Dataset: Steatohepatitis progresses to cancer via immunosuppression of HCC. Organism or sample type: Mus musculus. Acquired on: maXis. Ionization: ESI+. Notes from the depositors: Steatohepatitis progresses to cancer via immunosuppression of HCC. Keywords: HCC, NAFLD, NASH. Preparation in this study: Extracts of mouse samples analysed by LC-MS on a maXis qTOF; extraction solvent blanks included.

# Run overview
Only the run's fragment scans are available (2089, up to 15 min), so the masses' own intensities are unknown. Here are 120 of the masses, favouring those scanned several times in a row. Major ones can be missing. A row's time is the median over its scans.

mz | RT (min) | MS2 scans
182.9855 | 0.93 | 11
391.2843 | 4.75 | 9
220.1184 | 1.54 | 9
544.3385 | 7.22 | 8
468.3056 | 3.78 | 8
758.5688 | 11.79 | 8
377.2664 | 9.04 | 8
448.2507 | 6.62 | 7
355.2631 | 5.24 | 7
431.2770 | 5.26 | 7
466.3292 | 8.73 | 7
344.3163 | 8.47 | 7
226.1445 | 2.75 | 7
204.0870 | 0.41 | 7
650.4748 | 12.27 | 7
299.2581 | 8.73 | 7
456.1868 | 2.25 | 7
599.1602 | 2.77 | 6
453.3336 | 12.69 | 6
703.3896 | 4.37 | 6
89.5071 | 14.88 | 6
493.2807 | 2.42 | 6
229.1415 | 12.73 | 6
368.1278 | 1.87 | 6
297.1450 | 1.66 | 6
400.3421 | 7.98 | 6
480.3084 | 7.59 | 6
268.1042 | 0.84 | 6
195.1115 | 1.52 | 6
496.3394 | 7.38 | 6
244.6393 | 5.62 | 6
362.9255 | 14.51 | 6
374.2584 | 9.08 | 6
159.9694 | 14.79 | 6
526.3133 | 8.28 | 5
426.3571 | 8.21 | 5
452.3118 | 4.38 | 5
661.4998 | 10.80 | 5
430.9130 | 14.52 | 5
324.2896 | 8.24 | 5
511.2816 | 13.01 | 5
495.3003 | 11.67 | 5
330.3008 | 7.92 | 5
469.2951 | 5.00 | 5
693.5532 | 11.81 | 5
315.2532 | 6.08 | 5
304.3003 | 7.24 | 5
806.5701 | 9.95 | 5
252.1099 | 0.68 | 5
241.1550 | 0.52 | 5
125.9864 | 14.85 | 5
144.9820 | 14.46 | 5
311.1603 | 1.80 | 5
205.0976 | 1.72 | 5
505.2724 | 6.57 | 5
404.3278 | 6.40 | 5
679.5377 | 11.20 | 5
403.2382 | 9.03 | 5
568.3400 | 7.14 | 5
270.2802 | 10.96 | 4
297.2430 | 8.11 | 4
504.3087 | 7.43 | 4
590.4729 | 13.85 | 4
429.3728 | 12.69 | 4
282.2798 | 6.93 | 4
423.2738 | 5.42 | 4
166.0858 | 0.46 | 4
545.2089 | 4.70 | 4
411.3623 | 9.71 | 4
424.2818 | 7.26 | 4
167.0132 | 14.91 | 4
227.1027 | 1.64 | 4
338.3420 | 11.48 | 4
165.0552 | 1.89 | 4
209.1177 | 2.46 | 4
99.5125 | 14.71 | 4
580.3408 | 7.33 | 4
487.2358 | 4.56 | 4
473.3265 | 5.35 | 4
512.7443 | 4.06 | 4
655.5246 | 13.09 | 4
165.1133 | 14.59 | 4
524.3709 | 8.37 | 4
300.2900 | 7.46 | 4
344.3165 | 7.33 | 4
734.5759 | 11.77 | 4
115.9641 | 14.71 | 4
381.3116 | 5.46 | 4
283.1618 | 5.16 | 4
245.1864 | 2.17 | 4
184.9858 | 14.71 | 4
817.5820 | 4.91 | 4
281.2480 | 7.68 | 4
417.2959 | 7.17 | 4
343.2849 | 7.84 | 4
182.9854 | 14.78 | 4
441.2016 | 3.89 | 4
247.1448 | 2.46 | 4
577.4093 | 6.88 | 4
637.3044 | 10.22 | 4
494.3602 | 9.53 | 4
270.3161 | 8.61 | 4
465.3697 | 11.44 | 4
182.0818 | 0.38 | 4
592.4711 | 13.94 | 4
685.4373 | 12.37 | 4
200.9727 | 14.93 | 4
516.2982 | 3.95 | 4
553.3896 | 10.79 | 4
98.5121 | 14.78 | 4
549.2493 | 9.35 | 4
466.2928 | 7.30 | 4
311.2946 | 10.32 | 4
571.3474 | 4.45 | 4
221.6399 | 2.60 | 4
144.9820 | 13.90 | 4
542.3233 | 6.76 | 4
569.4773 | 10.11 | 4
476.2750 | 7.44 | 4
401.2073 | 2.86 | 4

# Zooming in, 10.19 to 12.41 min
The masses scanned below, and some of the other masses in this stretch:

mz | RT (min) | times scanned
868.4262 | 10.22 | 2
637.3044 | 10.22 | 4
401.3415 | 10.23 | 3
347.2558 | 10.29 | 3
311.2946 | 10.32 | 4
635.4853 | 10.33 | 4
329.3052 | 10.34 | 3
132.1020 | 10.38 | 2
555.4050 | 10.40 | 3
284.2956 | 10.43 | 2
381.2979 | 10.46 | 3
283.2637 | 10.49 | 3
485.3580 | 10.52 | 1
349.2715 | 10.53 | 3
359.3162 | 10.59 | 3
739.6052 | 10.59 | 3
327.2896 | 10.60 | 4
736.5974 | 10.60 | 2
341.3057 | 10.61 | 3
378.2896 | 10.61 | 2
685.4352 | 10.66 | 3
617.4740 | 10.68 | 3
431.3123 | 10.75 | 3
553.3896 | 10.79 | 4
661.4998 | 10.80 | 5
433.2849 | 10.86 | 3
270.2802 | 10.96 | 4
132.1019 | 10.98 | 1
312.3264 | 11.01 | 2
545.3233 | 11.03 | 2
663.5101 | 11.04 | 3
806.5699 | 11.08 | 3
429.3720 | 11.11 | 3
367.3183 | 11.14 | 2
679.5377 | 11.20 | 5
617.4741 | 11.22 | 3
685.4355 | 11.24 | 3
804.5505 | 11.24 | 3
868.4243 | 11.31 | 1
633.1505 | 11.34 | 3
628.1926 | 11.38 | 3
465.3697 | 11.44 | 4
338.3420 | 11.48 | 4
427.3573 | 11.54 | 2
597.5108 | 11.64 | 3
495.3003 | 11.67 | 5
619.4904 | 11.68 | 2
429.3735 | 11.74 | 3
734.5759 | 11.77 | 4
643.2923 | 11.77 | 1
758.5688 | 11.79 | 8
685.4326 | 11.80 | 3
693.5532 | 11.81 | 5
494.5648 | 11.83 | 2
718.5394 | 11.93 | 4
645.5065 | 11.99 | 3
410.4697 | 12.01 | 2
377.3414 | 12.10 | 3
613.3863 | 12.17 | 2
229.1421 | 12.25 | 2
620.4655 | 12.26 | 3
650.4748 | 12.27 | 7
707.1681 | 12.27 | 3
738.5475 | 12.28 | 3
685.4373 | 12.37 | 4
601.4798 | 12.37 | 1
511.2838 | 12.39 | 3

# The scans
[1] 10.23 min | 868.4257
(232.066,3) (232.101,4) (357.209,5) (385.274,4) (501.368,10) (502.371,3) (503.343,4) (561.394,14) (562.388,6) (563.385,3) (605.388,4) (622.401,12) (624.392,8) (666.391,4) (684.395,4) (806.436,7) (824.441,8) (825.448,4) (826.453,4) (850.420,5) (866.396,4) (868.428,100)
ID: Mass differences fit H2O to 850.420, CO2 to 824.441.

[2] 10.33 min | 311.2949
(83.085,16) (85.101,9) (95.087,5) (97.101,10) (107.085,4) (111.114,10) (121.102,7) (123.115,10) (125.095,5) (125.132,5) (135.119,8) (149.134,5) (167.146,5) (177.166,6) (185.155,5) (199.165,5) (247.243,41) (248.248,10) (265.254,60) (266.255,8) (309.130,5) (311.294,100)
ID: C20H39O2+; most likely C20H38O2 as [M+H]+. No structure assigned. Class: Fatty Acyls.
Assigned peaks: m/z 311.294 precursor; m/z 265.254 C18H33O+ loss of C2H6O; m/z 247.243 C18H31+; m/z 185.155 C11H21O2+; m/z 149.134 C11H17+; m/z 125.132 C9H17+; m/z 125.095 C8H13O+; m/z 123.115 C9H15+; m/z 121.102 C9H13+; m/z 107.085 C8H11+; m/z 97.101 C7H13+; m/z 85.101 C6H13+; m/z 83.085 C6H11+

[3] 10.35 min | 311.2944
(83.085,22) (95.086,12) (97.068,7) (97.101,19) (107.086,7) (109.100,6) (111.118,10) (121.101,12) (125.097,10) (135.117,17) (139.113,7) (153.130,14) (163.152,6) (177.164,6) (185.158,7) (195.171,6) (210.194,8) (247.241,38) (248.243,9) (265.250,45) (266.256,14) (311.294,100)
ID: C20H39O2+; most likely C20H38O2 as [M+H]+. No structure assigned. Class: Fatty Acyls.
Assigned peaks: m/z 311.294 precursor; m/z 265.250 C18H33O+ loss of C2H6O; m/z 247.241 C18H31+; m/z 139.113 C9H15O+; m/z 135.117 C10H15+; m/z 125.097 C8H13O+; m/z 121.101 C9H13+; m/z 111.118 C8H15+; m/z 109.100 C8H13+; m/z 107.086 C8H11+; m/z 97.101 C7H13+; m/z 95.086 C7H11+; m/z 83.085 C6H11+

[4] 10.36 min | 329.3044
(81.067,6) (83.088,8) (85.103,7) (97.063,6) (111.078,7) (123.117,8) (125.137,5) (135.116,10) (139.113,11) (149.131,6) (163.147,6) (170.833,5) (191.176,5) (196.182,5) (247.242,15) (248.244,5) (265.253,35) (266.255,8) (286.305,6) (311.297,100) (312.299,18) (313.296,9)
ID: C20H41O3+; most likely C20H40O3 as [M+H]+. No structure assigned. Class: Fatty Acyls.
Assigned peaks: m/z 311.297 C20H39O2+ loss of H2O; m/z 265.253 C18H33O+; m/z 247.242 C18H31+; m/z 163.147 C12H19+; m/z 149.131 C11H17+; m/z 139.113 C9H15O+; m/z 135.116 C10H15+; m/z 123.117 C9H15+; m/z 97.063 C6H9O+; m/z 85.103 C6H13+
Candidates for C20H40O3 [M+H]+, with the chance of each: ethyl 12-hydroxyoctadecanoate, CCCCCCC(O)CCCCCCCCCCC(=O)OCC 0.09; ethyl 10-hydroxyoctadecanoate, CCCCCCCCC(O)CCCCCCCCC(=O)OCC 0.07; ethyl 9-hydroxyoctadecanoate, CCCCCCCCCC(O)CCCCCCCC(=O)OCC 0.06; not listed 0.78

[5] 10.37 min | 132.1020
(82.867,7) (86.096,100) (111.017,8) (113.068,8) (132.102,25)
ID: C6H14NO2+; most likely C6H13NO2 as [M+H]+. No structure assigned. Class: Carboxylic acids and derivatives.
Assigned peaks: m/z 132.102 precursor; m/z 86.096 C5H12N+ loss of CH2O2

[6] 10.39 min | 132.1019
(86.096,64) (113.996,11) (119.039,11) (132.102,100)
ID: C6H14NO2+; most likely C6H13NO2 as [M+H]+. No structure assigned. Class: Carboxylic acids and derivatives.
Assigned peaks: m/z 132.102 precursor; m/z 86.096 C5H12N+ loss of CH2O2

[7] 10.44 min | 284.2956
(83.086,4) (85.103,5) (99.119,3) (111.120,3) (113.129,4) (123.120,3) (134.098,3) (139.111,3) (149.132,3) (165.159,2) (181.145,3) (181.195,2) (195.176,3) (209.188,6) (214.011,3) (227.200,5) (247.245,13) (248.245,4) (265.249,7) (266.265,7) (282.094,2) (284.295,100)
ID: Best ion formula, uncertain: C18H38NO+.

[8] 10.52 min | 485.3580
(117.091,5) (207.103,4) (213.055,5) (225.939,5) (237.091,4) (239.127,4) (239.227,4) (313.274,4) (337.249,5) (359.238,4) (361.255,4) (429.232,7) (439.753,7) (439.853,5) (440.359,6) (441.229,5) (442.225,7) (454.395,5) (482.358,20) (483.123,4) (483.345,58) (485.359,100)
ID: Best ion formula, uncertain: C29H50NaO4+. Another ion of the same compound would help confirm this.

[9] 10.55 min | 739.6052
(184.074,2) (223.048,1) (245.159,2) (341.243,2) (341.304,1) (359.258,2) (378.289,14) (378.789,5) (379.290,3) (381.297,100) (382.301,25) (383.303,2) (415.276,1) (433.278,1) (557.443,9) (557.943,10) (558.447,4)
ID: Ion formula C42H84NaO8+; adduct and structure open.

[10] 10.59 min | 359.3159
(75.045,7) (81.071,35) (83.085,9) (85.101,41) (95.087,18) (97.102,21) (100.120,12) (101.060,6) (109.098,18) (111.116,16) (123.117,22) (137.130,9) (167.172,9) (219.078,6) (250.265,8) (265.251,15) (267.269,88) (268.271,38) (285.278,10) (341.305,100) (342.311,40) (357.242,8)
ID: Likely the lipid MG 18:0 (C21H42O4, [M+H]+).
Assigned peaks: m/z 341.305 C21H41O3+ loss of H2O; m/z 285.278 C18H37O2+ loss of C3H6O2; m/z 267.269 C18H35O+ loss of C3H8O3; m/z 265.251 C18H33O+; m/z 123.117 C9H15+; m/z 111.116 C8H15+; m/z 101.060 C5H9O2+; m/z 97.102 C7H13+; m/z 95.087 C7H11+; m/z 85.101 C6H13+; m/z 83.085 C6H11+; m/z 81.071 C6H9+; m/z 75.045 C3H7O2+

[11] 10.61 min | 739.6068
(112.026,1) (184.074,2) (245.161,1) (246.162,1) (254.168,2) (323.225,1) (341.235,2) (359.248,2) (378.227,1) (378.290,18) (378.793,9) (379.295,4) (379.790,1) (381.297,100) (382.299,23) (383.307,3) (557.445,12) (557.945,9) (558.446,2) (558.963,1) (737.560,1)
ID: Comes out with scan 10, and together they fit one molecule, C21H42O4, as [M+H]+ there and [2M+Na]+ here. The ion is then C42H84NaO8+.
Assigned peaks: m/z 557.445 C32H61O7+

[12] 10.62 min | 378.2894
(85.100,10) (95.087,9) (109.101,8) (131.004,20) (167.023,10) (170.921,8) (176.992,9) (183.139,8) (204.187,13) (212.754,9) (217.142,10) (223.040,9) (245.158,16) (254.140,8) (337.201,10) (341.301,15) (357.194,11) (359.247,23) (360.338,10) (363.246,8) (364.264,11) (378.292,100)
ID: Small ions: 95.087 C7H11+, 85.100 C6H13+.

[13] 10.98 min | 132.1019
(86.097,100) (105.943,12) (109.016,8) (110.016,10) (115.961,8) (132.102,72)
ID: C6H14NO2+; most likely C6H13NO2 as [M+H]+. No structure assigned. Class: Carboxylic acids and derivatives.
Assigned peaks: m/z 132.102 precursor; m/z 86.097 C5H12N+ loss of CH2O2

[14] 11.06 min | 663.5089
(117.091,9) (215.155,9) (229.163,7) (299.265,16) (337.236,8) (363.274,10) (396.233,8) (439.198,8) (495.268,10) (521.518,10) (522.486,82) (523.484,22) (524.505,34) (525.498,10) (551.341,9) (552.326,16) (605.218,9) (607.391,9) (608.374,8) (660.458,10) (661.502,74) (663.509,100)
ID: Tentatively the lipid PE-Cer 33:1;O3 (C35H71N2O7P, [M+H]+). This scan alone may not settle the call.
Assigned peaks: m/z 663.509 precursor; m/z 525.498 C32H65N2O3+; m/z 524.505 C33H66NO3+; m/z 523.484 C32H63N2O3+; m/z 522.486 C33H64NO3+; m/z 117.091 C6H13O2+

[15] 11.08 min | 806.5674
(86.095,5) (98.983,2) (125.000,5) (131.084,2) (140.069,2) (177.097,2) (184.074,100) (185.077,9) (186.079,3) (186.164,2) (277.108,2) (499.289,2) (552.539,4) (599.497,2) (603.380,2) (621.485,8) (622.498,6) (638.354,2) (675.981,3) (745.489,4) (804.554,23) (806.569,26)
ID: Lipid: PC 38:6 (C46H80NO8P, [M+H]+).
Assigned peaks: m/z 806.569 precursor; m/z 125.000 C2H6O4P+; m/z 86.095 C5H12N+

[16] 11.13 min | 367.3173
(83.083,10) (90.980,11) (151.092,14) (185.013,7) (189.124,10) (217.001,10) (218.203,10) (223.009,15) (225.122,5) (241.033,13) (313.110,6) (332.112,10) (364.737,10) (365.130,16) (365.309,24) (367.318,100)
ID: Best ion formula, uncertain: C21H44NaO3+. This scan alone may not settle the call.

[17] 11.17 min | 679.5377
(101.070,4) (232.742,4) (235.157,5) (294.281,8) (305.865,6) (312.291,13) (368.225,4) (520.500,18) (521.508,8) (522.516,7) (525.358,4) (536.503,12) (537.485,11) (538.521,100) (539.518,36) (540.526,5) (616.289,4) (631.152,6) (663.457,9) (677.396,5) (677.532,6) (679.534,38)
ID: Best ion formula, uncertain: C36H76N2O7P+. Class: Organic phosphoric acids and derivatives.
Assigned peaks: m/z 679.534 precursor; m/z 538.521 C34H68NO3+; m/z 536.503 C34H66NO3+; m/z 312.291 C19H38NO2+; m/z 294.281 C19H36NO+

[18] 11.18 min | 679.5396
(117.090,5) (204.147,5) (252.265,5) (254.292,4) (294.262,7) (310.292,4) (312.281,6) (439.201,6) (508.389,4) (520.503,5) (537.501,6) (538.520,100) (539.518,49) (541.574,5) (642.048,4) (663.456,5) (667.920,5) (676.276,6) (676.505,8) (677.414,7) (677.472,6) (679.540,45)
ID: Best ion formula, uncertain: C36H76N2O7P+.
Assigned peaks: m/z 679.540 precursor; m/z 539.518 C33H67N2O3+; m/z 538.520 C34H68NO3+; m/z 537.501 C33H65N2O3+; m/z 117.090 C6H13O2+

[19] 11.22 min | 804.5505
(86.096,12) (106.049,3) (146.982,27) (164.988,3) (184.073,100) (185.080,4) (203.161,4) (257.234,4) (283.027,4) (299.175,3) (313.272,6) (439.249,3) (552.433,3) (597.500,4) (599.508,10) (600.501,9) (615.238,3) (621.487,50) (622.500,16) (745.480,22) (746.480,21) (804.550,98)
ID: Ion formula C44H80NNaO8P+; adduct and structure open. Class: Glycerophospholipids.
Assigned peaks: m/z 804.550 precursor; m/z 746.480 C40H70NNaO8P+ loss of C4H10; m/z 745.480 C41H71NaO8P+ loss of C3H9N; m/z 313.272 C19H37O3+; m/z 185.080 C9H13O4+; m/z 146.982 C2H5NaO4P+; m/z 86.096 C5H12N+

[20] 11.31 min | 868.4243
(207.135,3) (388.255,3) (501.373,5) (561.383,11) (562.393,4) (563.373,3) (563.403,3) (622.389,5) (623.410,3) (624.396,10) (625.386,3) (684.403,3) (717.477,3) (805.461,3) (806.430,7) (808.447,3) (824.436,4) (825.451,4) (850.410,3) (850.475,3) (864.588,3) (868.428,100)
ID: Mass differences fit H2O to 850.410, CO2 to 824.436.

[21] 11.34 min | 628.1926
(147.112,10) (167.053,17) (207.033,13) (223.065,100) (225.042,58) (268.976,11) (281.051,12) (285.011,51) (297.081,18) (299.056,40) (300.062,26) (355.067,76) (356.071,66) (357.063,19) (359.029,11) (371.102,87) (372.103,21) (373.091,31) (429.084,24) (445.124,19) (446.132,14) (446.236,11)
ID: Precursor ion composition C27H34NO16+; no structure assigned.
Assigned peaks: m/z 446.132 C18H24NO12+; m/z 445.124 C26H21O7+; m/z 429.084 C14H21O15+; m/z 373.091 C19H17O8+; m/z 355.067 C15H15O10+; m/z 299.056 C16H11O6+; m/z 297.081 C10H17O10+; m/z 281.051 C9H13O10+; m/z 167.053 C5H11O6+

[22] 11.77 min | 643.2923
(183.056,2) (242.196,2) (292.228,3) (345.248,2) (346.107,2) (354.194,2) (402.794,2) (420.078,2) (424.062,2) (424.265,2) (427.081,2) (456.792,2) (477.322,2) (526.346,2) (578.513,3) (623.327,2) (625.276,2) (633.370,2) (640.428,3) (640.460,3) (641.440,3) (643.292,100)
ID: Ion formula C33H50NaO7P2+; adduct and structure open. Another ion of the same compound would help confirm this.

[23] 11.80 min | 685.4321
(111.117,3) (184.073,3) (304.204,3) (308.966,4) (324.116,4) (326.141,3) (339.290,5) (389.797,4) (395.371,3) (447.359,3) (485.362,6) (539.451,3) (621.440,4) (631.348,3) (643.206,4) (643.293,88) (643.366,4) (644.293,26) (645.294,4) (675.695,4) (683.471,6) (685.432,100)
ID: Ion formula C42H63NaO4P+; adduct and structure open. Another ion of the same compound would help confirm this. Much of the strong signal is not assigned to this ion.

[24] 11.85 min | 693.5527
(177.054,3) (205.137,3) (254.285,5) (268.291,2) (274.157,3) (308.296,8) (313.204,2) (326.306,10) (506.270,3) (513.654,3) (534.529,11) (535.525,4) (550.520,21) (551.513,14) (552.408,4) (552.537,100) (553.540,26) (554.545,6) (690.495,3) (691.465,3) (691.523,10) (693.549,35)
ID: Tentatively the lipid PE-Cer 35:0;O3 (C37H77N2O7P, [M+H]+).
Assigned peaks: m/z 693.549 precursor; m/z 552.537 C35H70NO3+; m/z 551.513 C34H67N2O3+; m/z 550.520 C35H68NO3+; m/z 326.306 C20H40NO2+; m/z 308.296 C20H38NO+; m/z 254.285 C17H36N+

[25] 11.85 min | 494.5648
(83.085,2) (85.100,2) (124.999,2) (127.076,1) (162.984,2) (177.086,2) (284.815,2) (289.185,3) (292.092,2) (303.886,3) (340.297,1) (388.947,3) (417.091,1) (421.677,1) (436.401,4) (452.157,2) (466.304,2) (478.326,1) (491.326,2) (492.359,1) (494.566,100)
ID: Best ion formula, uncertain: C34H72N+. This scan alone may not settle the call.

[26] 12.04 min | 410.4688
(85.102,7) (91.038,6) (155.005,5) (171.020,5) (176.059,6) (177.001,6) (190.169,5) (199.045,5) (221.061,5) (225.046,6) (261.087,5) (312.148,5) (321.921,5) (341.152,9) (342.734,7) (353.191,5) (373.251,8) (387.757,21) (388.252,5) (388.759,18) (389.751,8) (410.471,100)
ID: Small ions: 91.038 C3H7O3+, 85.102 C6H13+.

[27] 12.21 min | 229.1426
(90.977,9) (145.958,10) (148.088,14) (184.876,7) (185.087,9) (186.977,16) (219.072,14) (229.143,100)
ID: Best ion formula, uncertain: C12H21O4+. May be an in-source fragment.

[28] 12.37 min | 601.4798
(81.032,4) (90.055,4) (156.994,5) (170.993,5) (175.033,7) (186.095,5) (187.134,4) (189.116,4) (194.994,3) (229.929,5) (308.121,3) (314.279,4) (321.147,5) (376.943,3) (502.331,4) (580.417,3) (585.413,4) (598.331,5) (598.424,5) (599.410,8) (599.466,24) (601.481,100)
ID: Best ion formula, uncertain: C38H65O5+. This scan alone may not settle the call.

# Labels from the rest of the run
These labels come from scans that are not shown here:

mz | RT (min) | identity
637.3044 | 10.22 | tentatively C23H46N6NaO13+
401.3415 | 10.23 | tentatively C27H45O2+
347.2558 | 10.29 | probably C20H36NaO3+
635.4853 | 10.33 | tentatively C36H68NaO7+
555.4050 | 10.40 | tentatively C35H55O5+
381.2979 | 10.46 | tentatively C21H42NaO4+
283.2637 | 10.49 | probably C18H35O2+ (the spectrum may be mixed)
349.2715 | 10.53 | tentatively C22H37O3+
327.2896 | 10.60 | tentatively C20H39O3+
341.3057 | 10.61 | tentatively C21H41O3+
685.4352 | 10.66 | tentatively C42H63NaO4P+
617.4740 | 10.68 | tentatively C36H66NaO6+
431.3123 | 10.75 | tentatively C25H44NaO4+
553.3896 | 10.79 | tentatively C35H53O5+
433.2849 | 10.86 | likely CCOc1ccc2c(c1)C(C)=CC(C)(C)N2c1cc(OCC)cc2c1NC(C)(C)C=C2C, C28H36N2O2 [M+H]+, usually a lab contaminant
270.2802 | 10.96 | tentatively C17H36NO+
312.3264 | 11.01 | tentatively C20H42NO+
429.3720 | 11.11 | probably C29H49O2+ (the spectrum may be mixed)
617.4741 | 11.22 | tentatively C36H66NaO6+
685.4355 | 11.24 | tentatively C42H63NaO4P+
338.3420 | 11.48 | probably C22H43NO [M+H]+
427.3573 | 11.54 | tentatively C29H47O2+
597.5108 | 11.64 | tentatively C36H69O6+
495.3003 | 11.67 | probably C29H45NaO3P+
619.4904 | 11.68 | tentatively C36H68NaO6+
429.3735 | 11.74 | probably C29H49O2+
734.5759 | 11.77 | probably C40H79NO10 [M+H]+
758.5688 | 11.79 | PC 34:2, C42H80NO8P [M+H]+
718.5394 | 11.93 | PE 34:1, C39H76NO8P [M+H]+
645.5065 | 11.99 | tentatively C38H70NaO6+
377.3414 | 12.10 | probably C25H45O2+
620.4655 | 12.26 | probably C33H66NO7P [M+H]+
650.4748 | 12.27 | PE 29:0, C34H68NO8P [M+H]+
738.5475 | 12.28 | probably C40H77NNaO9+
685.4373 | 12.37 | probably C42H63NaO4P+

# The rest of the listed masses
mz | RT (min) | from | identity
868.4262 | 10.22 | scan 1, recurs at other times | unlabelled (perhaps background, or a peak's tail)
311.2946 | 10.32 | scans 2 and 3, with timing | probably [M+H-H2O]+ of the molecule that gives 329.3052 (C20H40O3)
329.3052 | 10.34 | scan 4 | probably C20H40O3 [M+H]+
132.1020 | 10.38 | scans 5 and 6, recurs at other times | probably C6H13NO2 [M+H]+ (perhaps background, or a peak's tail)
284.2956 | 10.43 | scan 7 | tentatively C18H38NO+
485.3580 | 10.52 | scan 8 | tentatively C29H50NaO4+
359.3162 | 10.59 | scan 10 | likely MG 18:0, C21H42O4 [M+H]+
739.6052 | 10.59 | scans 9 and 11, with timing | probably [2M+Na]+ of the molecule that gives 359.3162 (likely MG 18:0)
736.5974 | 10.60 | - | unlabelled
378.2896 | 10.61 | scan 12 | unlabelled
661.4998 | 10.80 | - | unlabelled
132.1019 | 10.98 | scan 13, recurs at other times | probably C6H13NO2 [M+H]+ (perhaps background, or a peak's tail)
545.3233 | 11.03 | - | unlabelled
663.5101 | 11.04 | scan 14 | tentatively PE-Cer 33:1;O3, C35H71N2O7P [M+H]+
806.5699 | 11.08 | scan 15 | PC 38:6, C46H80NO8P [M+H]+
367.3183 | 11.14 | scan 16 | tentatively C21H44NaO3+
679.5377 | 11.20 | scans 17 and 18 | tentatively C36H76N2O7P+
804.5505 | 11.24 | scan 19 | C44H80NNaO8P+
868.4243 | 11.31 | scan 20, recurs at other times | unlabelled (perhaps background, or a peak's tail)
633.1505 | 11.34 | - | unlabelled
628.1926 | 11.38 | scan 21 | C27H34NO16+
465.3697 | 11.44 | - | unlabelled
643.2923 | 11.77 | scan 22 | probably C33H50NaO7P2+
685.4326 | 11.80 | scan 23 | probably C42H63NaO4P+ (the spectrum may be mixed)
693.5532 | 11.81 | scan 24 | tentatively PE-Cer 35:0;O3, C37H77N2O7P [M+H]+
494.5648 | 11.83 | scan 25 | tentatively C34H72N+
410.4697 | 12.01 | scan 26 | unlabelled
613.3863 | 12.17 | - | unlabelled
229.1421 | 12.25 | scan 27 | tentatively C12H21O4+
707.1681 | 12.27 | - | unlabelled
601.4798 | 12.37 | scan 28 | tentatively C38H65O5+
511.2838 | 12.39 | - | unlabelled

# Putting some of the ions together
- At 10.34 min, 2 masses probably come from one molecule, C20H40O3: 329.3052 [M+H]+ and 311.2946 [M+H-H2O]+.
- At 10.59 min, 2 masses probably come from one molecule, likely MG 18:0 (C21H42O4): 359.3162 [M+H]+ and 739.6052 [2M+Na]+.